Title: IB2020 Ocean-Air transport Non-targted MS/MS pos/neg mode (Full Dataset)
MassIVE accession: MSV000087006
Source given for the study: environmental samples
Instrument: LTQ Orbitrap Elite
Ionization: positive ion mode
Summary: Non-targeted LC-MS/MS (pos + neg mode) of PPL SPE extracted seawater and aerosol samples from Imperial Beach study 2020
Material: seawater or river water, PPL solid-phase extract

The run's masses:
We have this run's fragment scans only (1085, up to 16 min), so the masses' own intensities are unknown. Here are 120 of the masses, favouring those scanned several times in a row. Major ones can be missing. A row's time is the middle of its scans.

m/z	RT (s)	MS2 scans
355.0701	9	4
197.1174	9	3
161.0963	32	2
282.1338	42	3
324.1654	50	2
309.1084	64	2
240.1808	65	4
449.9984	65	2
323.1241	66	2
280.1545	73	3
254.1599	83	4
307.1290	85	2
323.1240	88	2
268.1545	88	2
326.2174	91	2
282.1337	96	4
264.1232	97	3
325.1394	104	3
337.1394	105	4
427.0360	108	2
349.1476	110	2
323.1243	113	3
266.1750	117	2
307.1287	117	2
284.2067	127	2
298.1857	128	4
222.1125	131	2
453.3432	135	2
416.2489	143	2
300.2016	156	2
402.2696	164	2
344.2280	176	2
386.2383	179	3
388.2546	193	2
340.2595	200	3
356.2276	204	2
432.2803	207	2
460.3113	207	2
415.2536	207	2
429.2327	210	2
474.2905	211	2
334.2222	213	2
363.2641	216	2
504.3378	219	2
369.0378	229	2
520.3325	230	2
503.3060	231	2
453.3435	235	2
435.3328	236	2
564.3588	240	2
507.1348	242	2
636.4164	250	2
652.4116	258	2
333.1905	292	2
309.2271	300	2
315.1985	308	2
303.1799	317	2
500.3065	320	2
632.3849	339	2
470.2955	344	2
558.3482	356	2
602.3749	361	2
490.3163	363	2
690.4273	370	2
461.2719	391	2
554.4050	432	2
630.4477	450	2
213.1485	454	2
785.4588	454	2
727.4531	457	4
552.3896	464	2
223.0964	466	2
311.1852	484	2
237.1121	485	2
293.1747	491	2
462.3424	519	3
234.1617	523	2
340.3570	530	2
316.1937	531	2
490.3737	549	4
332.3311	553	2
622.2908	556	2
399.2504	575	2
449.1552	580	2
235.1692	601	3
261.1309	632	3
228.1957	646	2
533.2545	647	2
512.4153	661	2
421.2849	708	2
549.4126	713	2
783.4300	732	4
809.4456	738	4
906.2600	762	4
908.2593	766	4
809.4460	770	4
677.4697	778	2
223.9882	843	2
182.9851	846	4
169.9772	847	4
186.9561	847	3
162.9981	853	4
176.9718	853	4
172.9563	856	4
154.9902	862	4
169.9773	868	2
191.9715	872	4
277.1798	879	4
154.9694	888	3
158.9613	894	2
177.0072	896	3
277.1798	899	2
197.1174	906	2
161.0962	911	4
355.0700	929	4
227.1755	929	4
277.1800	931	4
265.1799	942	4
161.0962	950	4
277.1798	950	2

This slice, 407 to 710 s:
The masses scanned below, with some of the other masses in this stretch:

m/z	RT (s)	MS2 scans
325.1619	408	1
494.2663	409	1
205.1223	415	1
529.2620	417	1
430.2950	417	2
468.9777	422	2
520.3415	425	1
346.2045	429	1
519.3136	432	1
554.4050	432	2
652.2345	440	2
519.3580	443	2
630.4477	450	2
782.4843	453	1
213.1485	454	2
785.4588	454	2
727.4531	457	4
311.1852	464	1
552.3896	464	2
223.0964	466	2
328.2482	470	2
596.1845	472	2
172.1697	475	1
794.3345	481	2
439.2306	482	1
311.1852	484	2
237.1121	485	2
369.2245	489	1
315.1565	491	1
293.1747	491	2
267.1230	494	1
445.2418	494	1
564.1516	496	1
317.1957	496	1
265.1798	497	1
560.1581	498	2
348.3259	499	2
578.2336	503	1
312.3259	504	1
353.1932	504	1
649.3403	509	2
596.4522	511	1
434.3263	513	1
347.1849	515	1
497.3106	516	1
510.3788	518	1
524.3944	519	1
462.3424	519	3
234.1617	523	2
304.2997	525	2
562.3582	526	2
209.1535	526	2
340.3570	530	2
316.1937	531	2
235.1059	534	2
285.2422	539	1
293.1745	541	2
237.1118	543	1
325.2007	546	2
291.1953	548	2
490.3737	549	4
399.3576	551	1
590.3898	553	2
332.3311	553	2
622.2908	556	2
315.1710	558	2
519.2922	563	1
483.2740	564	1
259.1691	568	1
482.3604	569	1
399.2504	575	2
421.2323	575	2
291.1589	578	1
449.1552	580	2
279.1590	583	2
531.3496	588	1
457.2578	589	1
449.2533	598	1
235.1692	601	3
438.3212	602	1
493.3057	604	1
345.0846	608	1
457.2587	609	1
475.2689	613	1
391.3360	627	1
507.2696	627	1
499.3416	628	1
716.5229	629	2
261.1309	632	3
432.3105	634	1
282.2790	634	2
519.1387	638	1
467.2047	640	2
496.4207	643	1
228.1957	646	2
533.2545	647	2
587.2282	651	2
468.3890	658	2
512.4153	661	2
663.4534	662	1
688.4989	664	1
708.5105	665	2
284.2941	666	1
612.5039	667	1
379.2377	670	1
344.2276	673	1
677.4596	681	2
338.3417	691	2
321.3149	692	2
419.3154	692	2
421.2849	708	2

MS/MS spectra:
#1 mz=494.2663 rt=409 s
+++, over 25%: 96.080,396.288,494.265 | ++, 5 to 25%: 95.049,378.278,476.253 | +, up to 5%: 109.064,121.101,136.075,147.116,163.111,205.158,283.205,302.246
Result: Level 4: C26H40NO6P | [M+H]+.
Fragment ions:
494.265: C26H41NO6P+ (precursor)
476.253: C26H39NO5P+ loss of H2O
396.288: C26H38NO2+ loss of H3PO4
96.080: C6H10N+
95.049: C6H7O+

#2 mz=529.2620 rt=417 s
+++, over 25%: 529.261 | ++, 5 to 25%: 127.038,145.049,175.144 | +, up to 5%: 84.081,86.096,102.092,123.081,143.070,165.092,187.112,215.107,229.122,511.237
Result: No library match. Formula: undetermined. Small ions: 145.049 C6H9O4+, 127.038 C6H7O3+, 86.096 C5H12N+, 84.081 C5H10N+.

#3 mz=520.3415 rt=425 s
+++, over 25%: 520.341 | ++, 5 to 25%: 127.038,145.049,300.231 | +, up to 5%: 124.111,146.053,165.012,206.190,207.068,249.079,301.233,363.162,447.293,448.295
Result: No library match. Formula: undetermined. Small ions: 145.049 C6H9O4+, 127.038 C6H7O3+.

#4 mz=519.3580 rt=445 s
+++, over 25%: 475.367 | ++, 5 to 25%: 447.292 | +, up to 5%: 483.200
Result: Tentative composition C33H47N2O3+. This scan alone may not settle the call. (p = 0.90).
Fragment ions:
475.367: C32H47N2O+ loss of CO2

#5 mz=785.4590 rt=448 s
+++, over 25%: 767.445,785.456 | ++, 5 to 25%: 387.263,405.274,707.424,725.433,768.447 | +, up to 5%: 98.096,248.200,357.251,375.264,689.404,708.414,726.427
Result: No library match. Formula: undetermined. Precursor loses H2O to 767.445. Small ions: 98.096 C6H12N+.

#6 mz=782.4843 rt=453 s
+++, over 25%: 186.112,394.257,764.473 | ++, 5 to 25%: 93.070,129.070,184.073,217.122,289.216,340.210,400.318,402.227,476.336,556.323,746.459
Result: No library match. Formula: undetermined. Precursor loses H2O to 764.473, 2 H2O to 746.459. Small ions: 129.070 C10H9+, 93.070 C7H9+.

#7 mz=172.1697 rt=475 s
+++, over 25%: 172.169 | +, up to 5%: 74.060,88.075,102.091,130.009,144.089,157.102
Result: Ion C10H22NO+, likely [M+H]+ of C10H21NO; structure open. (p = 0.96).
Fragment ions:
172.169: C10H22NO+ (precursor)
102.091: C5H12NO+ loss of C5H10
88.075: C4H10NO+ loss of C6H12
74.060: C3H8NO+ loss of C7H14
Possible structures for C10H21NO [M+H]+ (probability):
Decanamide, CCCCCCCCCC(N)=O: 13%
none of these: 87%

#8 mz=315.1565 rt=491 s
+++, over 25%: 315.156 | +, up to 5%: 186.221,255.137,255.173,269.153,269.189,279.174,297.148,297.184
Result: The ion is C17H24NaO4+. This ion alone may not settle the call.

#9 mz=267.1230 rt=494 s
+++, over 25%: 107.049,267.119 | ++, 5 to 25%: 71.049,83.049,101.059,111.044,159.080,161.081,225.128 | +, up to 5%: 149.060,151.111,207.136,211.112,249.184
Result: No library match. Candidate ion formulas, none certain: C14H19O5+ 0.58. Under C14H19O5+: assigned ions: 161.081 C7H13O4+, 159.080 C11H11O+, 151.111 C10H15O+, 149.060 C9H9O2+, 111.044 C6H7O2+, 107.049 C7H7O+, 101.059 C5H9O2+, 83.049 C5H7O+, 71.049 C4H7O+.

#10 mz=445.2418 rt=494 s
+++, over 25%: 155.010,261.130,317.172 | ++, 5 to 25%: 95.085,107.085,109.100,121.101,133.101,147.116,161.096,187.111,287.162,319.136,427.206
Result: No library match. Formula: undetermined. Small ions: 147.116 C11H15+, 133.101 C10H13+, 121.101 C9H13+, 109.100 C8H13+, 107.085 C8H11+, 95.085 C7H11+.

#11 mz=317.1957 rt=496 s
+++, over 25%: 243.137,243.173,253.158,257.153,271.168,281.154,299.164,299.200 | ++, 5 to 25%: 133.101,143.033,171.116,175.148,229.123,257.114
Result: Tentative composition C16H29O6+. This ion alone may not settle the call.

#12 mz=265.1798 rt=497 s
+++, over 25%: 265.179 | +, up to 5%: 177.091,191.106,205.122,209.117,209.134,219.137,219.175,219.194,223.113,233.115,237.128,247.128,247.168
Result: The ion is C16H25O3+. (p = 0.98).
Fragment ions:
265.179: C16H25O3+ (precursor)
247.168: C16H23O2+ loss of H2O
219.137: C14H19O2+ loss of C2H6O
209.117: C12H17O3+ loss of C4H8
205.122: C13H17O2+ loss of C3H8O
191.106: C12H15O2+ loss of C4H10O
177.091: C11H13O2+ loss of C5H12O

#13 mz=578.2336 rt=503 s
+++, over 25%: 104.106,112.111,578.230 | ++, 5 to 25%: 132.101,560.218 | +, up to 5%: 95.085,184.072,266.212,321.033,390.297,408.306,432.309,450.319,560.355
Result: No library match. Formula: undetermined. Small ions: 132.101 C6H14NO2+, 112.111 C7H14N+, 104.106 C5H14NO+. Often a marker: 104.106 (choline); isomers are possible.

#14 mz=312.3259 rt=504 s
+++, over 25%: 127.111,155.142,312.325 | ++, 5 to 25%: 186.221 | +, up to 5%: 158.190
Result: The ion is C20H42NO+. Possibly formed in the source. (p = 1.00).
Fragment ions:
312.325: C20H42NO+ (precursor)
186.221: C12H28N+
155.142: C10H19O+
127.111: C8H15O+

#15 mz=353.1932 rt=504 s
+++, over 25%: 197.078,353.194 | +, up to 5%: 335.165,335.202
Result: Tentative composition C17H30NaO6+. (p = 0.51).
Fragment ions:
353.194: C17H30NaO6+ (precursor)
197.078: C8H14NaO4+

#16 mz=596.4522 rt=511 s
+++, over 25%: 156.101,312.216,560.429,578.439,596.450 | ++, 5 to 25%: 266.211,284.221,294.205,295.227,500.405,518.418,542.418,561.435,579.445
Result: The ion is C34H62NO7+. (p = 0.91).
Fragment ions:
596.450: C34H62NO7+ (precursor)
578.439: C34H60NO6+ loss of H2O
560.429: C34H58NO5+ loss of 2 H2O
542.418: C34H56NO4+ loss of 3 H2O
518.418: C32H56NO4+ loss of C2H6O3
312.216: C17H30NO4+
294.205: C17H28NO3+
284.221: C16H30NO3+
266.211: C16H28NO2+
156.101: C8H14NO2+

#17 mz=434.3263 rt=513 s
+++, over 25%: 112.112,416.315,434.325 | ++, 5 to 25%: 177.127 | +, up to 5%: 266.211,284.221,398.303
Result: The ion is C26H44NO4+. (p = 1.00). Likely class: Steroids and steroid derivatives.
Fragment ions:
434.325: C26H44NO4+ (precursor)
416.315: C26H42NO3+ loss of H2O
177.127: C12H17O+
112.112: C7H14N+

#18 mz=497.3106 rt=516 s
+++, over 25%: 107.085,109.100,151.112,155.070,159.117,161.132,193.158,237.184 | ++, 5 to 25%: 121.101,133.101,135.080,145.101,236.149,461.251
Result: The ion is C27H45O8+. (p = 0.95).
Fragment ions:
237.184: C15H25O2+
193.158: C13H21O+
161.132: C12H17+
159.117: C12H15+
155.070: C8H11O3+
151.112: C10H15O+
145.101: C11H13+
135.080: C9H11O+
133.101: C10H13+
121.101: C9H13+
109.100: C8H13+
107.085: C8H11+

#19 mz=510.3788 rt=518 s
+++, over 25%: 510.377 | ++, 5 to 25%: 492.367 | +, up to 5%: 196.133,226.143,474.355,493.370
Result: The ion is C29H52NO6+. (p = 0.99).
Fragment ions:
510.377: C29H52NO6+ (precursor)
492.367: C29H50NO5+ loss of H2O
474.355: C29H48NO4+ loss of 2 H2O
226.143: C12H20NO3+
196.133: C11H18NO2+
Possible structures for C29H51NO6 [M+H]+ (probability):
CCCCCCCCCCCCCCCCCC1(C)OC(=O)C(CN2C(=O)CCC2C(=O)OC)C1O: 11%
CCCCCCCC(O)CCCCCCC(C(=O)O)C(O)CCC1(O)CC(CC2=CCN=C2)CC1O: 7%
none of these: 82%

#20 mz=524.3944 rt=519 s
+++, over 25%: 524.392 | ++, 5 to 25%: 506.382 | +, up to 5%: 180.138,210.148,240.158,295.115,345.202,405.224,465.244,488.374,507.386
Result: The ion is C30H54NO6+. (p = 0.99).
Fragment ions:
524.392: C30H54NO6+ (precursor)
506.382: C30H52NO5+ loss of H2O
240.158: C13H22NO3+
210.148: C12H20NO2+
180.138: C11H18NO+

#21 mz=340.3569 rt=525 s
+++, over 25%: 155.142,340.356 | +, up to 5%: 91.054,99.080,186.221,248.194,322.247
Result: The ion is C22H46NO+. (p = 0.99).
Fragment ions:
340.356: C22H46NO+ (precursor)
186.221: C12H28N+
155.142: C10H19O+

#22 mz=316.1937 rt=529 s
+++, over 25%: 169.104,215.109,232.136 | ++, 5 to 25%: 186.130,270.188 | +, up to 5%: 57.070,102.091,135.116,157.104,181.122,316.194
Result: Ion C16H30NO3S+, likely [M+H]+ of C16H29NO3S; structure open. (p = 0.94).
Fragment ions:
316.194: C16H30NO3S+ (precursor)
270.188: C15H28NOS+ loss of CH2O2
232.136: C11H22NO2S+ loss of C5H8O
215.109: C11H19O2S+
186.130: C10H20NS+
169.104: C10H17S+

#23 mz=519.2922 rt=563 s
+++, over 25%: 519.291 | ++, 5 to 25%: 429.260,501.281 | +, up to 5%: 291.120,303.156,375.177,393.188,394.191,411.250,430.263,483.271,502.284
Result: Ion C27H44NaO8+, likely [M+Na]+ of C27H44O8; structure open. (p = 0.99).
Fragment ions:
519.291: C27H44NaO8+ (precursor)
501.281: C27H42NaO7+ loss of H2O
429.260: C24H38NaO5+ loss of C3H6O3
411.250: C24H36NaO4+
393.188: C19H30NaO7+
375.177: C19H28NaO6+
303.156: C16H24NaO4+
291.120: C14H20NaO5+

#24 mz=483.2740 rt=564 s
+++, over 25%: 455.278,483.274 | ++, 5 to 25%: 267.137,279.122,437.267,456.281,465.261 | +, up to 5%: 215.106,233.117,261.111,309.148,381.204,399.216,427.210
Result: The ion is C29H39O6+. (p = 0.99).
Fragment ions:
483.274: C29H39O6+ (precursor)
465.261: C29H37O5+ loss of H2O
455.278: C28H39O5+ loss of CO
437.267: C28H37O4+ loss of CH2O2
427.210: C25H31O6+ loss of C4H8
399.216: C24H31O5+ loss of C5H8O
381.204: C24H29O4+
309.148: C20H21O3+
279.122: C15H19O5+
267.137: C18H19O2+
261.111: C15H17O4+
233.117: C14H17O3+
215.106: C14H15O2+

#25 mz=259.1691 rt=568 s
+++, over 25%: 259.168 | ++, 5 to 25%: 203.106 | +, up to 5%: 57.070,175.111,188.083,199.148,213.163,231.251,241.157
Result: The ion is C17H23O2+. (p = 0.99).
Fragment ions:
259.168: C17H23O2+ (precursor)
203.106: C13H15O2+ loss of C4H8
199.148: C15H19+ loss of C2H4O2

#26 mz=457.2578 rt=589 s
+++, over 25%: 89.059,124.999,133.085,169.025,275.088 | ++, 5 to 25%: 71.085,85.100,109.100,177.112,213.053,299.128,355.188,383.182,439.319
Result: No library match. Formula: undetermined. Small ions: 133.085 C6H13O3+, 109.100 C8H13+, 89.059 C4H9O2+, 85.100 C6H13+, 71.085 C5H11+. Often a marker: 133.085 (polyethylene glycol unit), 89.059 (polyethylene glycol unit); isomers are possible.

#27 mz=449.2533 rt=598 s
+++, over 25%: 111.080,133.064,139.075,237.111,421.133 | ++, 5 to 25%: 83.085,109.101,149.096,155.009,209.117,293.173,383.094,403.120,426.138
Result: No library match. Formula: undetermined. Small ions: 149.096 C10H13O+, 139.075 C8H11O2+, 111.080 C7H11O+, 109.101 C8H13+, 83.085 C6H11+.

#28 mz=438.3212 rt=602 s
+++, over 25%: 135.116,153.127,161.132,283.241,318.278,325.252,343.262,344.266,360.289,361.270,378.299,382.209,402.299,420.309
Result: The ion is C25H44NO5+. (p = 0.99).
Fragment ions:
420.309: C25H42NO4+ loss of H2O
402.299: C25H40NO3+ loss of 2 H2O
378.299: C23H40NO3+ loss of C2H4O2
360.289: C23H38NO2+ loss of C2H6O3
343.262: C23H35O2+
325.252: C23H33O+
318.278: C21H36NO+
161.132: C12H17+
153.127: C10H17O+
135.116: C10H15+

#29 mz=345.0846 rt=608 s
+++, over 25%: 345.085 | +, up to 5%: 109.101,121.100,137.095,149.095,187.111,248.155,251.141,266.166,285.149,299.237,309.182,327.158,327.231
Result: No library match. Formula: undetermined. Small ions: 137.095 C9H13O+, 109.101 C8H13+.

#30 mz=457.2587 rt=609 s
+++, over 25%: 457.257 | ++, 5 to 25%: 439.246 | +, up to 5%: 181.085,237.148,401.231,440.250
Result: Tentative composition C27H37O6+. (p = 0.89).
Fragment ions:
457.257: C27H37O6+ (precursor)
439.246: C27H35O5+ loss of H2O
401.231: C24H33O5+ loss of C3H4O
237.148: C14H21O3+
181.085: C10H13O3+

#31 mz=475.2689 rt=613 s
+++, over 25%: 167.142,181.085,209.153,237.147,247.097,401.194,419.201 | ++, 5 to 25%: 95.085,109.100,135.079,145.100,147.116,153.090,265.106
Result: Tentative composition C27H39O7+. (p = 0.59).
Fragment ions:
401.194: C23H29O6+ loss of C4H10O
265.106: C14H17O5+
237.147: C14H21O3+
209.153: C13H21O2+
181.085: C10H13O3+
167.142: C11H19O+
153.090: C9H13O2+
147.116: C11H15+
145.100: C11H13+
135.079: C9H11O+
109.100: C8H13+
95.085: C7H11+

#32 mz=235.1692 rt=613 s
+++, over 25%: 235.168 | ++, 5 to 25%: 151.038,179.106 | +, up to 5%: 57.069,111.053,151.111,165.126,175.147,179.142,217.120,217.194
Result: Ion C15H23O2+, likely [M+H]+ of C15H22O2; structure open. (p = 0.95).
Fragment ions:
235.168: C15H23O2+ (precursor)
179.142: C12H19O+ loss of C3H4O
179.106: C11H15O2+ loss of C4H8
175.147: C13H19+ loss of C2H4O2
165.126: C11H17O+ loss of C4H6O
151.111: C10H15O+ loss of C5H8O
57.069: C4H9+
Possible structures for C15H22O2 [M+H]+ (probability):
3,5-Ditert-butyl-4-hydroxybenzaldehyde, CC(C)(C)c1cc(C=O)cc(C(C)(C)C)c1O: 21%
none of these: 79%

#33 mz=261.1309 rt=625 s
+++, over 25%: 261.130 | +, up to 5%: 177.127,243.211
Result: The ion is C10H22NaO6+. This ion alone may not settle the call.

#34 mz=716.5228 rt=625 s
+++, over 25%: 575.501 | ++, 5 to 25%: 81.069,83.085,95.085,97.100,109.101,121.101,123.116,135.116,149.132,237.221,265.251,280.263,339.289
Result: The ion is C39H75NO8P+. (p = 1.00).
Fragment ions:
575.501: C37H67O4+
280.263: C18H34NO+
265.251: C18H33O+
237.221: C16H29O+
149.132: C11H17+
135.116: C10H15+
123.116: C9H15+
121.101: C9H13+
109.101: C8H13+
97.100: C7H13+
95.085: C7H11+
83.085: C6H11+
81.069: C6H9+

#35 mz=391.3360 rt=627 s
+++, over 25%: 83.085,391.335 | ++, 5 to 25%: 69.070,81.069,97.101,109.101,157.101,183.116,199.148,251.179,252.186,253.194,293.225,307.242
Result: The ion is C29H43+. (p = 0.99). Likely class: Steroids and steroid derivatives.
Fragment ions:
391.335: C29H43+ (precursor)
307.242: C23H31+ loss of C6H12
293.225: C22H29+ loss of C7H14
253.194: C19H25+
252.186: C19H24+•
251.179: C19H23+
199.148: C15H19+
183.116: C14H15+
157.101: C12H13+
109.101: C8H13+
97.101: C7H13+
83.085: C6H11+
81.069: C6H9+
69.070: C5H9+
Possible structures for C29H46O2 [M+H-2H2O]+ (probability):
CCC(C=CC(C)C1CC=C2C3=C(CCC21C)C1(C)CCC(O)CC1(O)CC3)C(C)C: 10%
none of these: 90%

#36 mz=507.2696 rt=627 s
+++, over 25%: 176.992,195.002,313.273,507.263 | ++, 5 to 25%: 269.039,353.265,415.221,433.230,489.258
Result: [M+Na]+ of LPG 16:0, C22H45O9P. (p = 0.93).
Fragment ions:
507.263: C22H45NaO9P+ (precursor)
489.258: C22H43NaO8P+ loss of H2O
433.230: C19H39NaO7P+ loss of C3H6O2
415.221: C19H37NaO6P+ loss of C3H8O3
353.265: C19H38NaO4+
313.273: C19H37O3+
269.039: C6H15NaO8P+
195.002: C3H9NaO6P+
176.992: C3H7NaO5P+

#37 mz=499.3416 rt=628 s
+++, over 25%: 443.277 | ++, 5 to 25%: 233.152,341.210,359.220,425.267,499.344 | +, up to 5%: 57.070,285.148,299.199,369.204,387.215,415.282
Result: The ion is C31H47O5+. (p = 0.99).
Fragment ions:
499.344: C31H47O5+ (precursor)
443.277: C27H39O5+ loss of C4H8
425.267: C27H37O4+ loss of C4H10O
359.220: C22H31O4+
341.210: C22H29O3+
233.152: C15H21O2+

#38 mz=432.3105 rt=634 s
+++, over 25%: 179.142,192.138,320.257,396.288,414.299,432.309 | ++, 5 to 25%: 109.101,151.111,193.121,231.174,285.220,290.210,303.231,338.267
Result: The ion is C26H42NO4+. (p = 0.99).
Fragment ions:
432.309: C26H42NO4+ (precursor)
414.299: C26H40NO3+ loss of H2O
396.288: C26H38NO2+ loss of 2 H2O
320.257: C20H34NO2+
303.231: C20H31O2+
290.210: C18H28NO2+
285.220: C20H29O+
231.174: C16H23O+
193.121: C12H17O2+
192.138: C12H18NO+
179.142: C12H19O+
151.111: C10H15O+
109.101: C8H13+

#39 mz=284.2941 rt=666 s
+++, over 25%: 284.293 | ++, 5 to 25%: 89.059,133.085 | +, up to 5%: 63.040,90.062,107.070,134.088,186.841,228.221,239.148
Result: The ion is C18H38NO+. This scan alone may not settle the call.

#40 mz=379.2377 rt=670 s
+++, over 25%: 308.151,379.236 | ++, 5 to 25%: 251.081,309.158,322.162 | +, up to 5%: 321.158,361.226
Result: Ion C24H31N2O2+, likely [M+H]+ of C24H30N2O2; structure open. (p = 1.00). Likely class: Anthracenes.
Fragment ions:
379.236: C24H31N2O2+ (precursor)
309.158: C19H21N2O2+ loss of C5H10
308.151: C19H20N2O2+•
251.081: C15H11N2O2+
Possible structures for C24H30N2O2 [M+H]+ (probability):
1,4-bis(pentylamino)anthracene-9,10-dione, CCCCCNc1ccc(NCCCCC)c2c1C(=O)c1ccccc1C2=O: 48%
1,4-bis(3-methylbutylamino)anthracene-9,10-dione, CC(C)CCNc1ccc(NCCC(C)C)c2c1C(=O)c1ccccc1C2=O: 5%
1,4-bis(2-methylbutylamino)anthracene-9,10-dione, CCC(C)CNc1ccc(NCC(C)CC)c2c1C(=O)c1ccccc1C2=O: 4%
1,5-bis(pentylamino)anthracene-9,10-dione, CCCCCNc1cccc2c1C(=O)c1cccc(NCCCCC)c1C2=O: 3%
none of these: 40%

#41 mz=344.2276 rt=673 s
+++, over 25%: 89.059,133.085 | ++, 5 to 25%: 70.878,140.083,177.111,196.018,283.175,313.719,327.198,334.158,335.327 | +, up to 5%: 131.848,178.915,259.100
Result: Tentative composition C14H34NO8+. This ion alone may not settle the call. (p = 0.51).
Fragment ions:
283.175: C12H27O7+ loss of C2H7NO
177.111: C8H17O4+
133.085: C6H13O3+
89.059: C4H9O2+

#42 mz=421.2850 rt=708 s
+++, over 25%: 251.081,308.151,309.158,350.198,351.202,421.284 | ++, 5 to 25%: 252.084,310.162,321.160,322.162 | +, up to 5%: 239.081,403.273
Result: Ion C27H37N2O2+, likely [M+H]+ of C27H36N2O2; structure open. (p = 1.00). Likely class: Anthracenes.
Fragment ions:
421.284: C27H37N2O2+ (precursor)
350.198: C22H26N2O2+•
309.158: C19H21N2O2+
308.151: C19H20N2O2+•
251.081: C15H11N2O2+
Possible structures for C27H36N2O2 [M+H]+ (probability):
CCCCCCCCNc1ccc(NCCCCC)c2c1C(=O)c1ccccc1C2=O (in silico): 14%
1-(2-ethylhexylamino)-4-(pentylamino)anthracene-9,10-dione, CCCCCNc1ccc(NCC(CC)CCCC)c2c1C(=O)c1ccccc1C2=O: 6%
CCCCC(CC)CNc1ccc(NCCC(C)C)c2c1C(=O)c1ccccc1C2=O: 4%
none of these: 76%

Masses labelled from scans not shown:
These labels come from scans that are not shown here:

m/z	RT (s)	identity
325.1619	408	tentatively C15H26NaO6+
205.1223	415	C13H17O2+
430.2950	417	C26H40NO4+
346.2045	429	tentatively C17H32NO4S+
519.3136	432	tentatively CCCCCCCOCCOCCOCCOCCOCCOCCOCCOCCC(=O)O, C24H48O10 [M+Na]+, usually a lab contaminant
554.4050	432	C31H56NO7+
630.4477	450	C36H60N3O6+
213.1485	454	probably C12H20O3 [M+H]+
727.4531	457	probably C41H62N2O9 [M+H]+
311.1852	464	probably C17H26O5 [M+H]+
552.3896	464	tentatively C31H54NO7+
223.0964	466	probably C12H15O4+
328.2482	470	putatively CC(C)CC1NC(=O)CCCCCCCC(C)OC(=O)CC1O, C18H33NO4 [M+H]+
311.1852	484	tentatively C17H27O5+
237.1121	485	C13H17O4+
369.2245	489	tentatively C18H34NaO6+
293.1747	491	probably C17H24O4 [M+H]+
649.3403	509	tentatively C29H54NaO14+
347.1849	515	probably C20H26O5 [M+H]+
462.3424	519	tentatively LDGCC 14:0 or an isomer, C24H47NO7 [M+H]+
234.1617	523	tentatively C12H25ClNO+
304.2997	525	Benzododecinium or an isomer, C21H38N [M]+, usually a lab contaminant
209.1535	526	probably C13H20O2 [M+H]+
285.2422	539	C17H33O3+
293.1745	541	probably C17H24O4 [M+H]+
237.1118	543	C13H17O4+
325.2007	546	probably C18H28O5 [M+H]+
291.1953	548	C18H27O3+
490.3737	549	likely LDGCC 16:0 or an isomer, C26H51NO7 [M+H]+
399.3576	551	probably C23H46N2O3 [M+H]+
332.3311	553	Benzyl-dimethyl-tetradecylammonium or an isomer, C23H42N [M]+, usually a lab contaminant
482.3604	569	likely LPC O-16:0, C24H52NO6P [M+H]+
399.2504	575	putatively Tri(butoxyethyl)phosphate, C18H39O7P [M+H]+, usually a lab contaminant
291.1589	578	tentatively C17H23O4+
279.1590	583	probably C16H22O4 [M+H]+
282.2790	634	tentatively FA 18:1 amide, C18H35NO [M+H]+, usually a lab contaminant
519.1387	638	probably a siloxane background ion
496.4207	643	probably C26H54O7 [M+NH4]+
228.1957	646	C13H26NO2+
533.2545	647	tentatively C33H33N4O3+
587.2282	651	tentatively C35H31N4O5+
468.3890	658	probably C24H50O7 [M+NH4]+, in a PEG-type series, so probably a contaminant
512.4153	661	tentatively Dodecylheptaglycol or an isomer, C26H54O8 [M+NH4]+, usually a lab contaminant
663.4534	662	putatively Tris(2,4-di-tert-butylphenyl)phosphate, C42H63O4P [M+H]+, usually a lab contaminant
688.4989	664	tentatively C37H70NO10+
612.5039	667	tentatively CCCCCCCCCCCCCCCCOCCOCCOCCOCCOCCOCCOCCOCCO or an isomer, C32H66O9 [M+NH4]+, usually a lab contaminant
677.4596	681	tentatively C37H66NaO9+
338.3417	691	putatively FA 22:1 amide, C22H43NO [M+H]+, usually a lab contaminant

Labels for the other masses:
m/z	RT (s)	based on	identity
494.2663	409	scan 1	probably C26H40NO6P [M+H]+
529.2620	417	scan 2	unknown
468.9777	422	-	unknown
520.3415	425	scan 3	unknown
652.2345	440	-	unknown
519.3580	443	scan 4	tentatively C33H47N2O3+
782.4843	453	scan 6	unknown
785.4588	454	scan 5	unknown
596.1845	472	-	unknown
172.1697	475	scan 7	probably C10H21NO [M+H]+
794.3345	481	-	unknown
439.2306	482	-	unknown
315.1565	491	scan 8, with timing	probably [M+Na]+ of the molecule that gives 293.1747 (C17H24O4)
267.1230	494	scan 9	unknown
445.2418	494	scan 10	unknown
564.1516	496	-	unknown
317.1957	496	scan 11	tentatively C16H29O6+
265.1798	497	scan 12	C16H25O3+
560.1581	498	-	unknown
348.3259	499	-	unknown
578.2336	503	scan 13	unknown
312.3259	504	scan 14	C20H42NO+
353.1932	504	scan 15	tentatively C17H30NaO6+
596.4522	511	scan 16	C34H62NO7+
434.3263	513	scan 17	C26H44NO4+
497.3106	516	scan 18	C27H45O8+
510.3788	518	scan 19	C29H52NO6+
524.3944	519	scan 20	C30H54NO6+
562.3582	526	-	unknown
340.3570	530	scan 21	C22H46NO+
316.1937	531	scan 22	probably C16H29NO3S [M+H]+
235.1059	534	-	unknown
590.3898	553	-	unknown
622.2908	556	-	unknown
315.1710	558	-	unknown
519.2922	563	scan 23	probably C27H44O8 [M+Na]+
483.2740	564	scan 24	C29H39O6+
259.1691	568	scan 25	C17H23O2+
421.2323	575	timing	probably [M+Na]+ of the molecule that gives 399.2504 (putatively Tri(butoxyethyl)phosphate), usually a lab contaminant
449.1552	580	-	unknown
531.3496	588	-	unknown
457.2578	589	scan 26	unknown
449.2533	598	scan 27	unknown
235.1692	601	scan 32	probably C15H22O2 [M+H]+
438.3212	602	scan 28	C25H44NO5+
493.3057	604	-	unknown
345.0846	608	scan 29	unknown
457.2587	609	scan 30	tentatively C27H37O6+
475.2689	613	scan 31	tentatively C27H39O7+
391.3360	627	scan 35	C29H43+
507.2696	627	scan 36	LPG 16:0, C22H45O9P [M+Na]+
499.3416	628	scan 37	C31H47O5+
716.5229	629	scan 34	C39H75NO8P+
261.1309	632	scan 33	probably C10H22NaO6+
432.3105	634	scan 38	C26H42NO4+
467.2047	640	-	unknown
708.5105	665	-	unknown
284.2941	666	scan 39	probably C18H38NO+
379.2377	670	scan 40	probably C24H30N2O2 [M+H]+
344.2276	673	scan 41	tentatively C14H34NO8+
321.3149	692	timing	probably [M+H-NH3]+ of the molecule that gives 338.3417 (putatively FA 22:1 amide), usually a lab contaminant
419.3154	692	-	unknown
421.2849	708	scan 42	probably C27H36N2O2 [M+H]+

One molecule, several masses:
- At 491 s, 2 masses probably come from one molecule, C17H24O4: 293.1747 [M+H]+ and 315.1565 [M+Na]+.
- At 575 s, 2 masses probably come from one molecule, putatively Tri(butoxyethyl)phosphate (C18H39O7P), usually a lab contaminant: 399.2504 [M+H]+ and 421.2323 [M+Na]+.
- At 691 s, 2 masses probably come from one molecule, putatively FA 22:1 amide (C22H43NO), usually a lab contaminant: 338.3417 [M+H]+ and 321.3149 [M+H-NH3]+.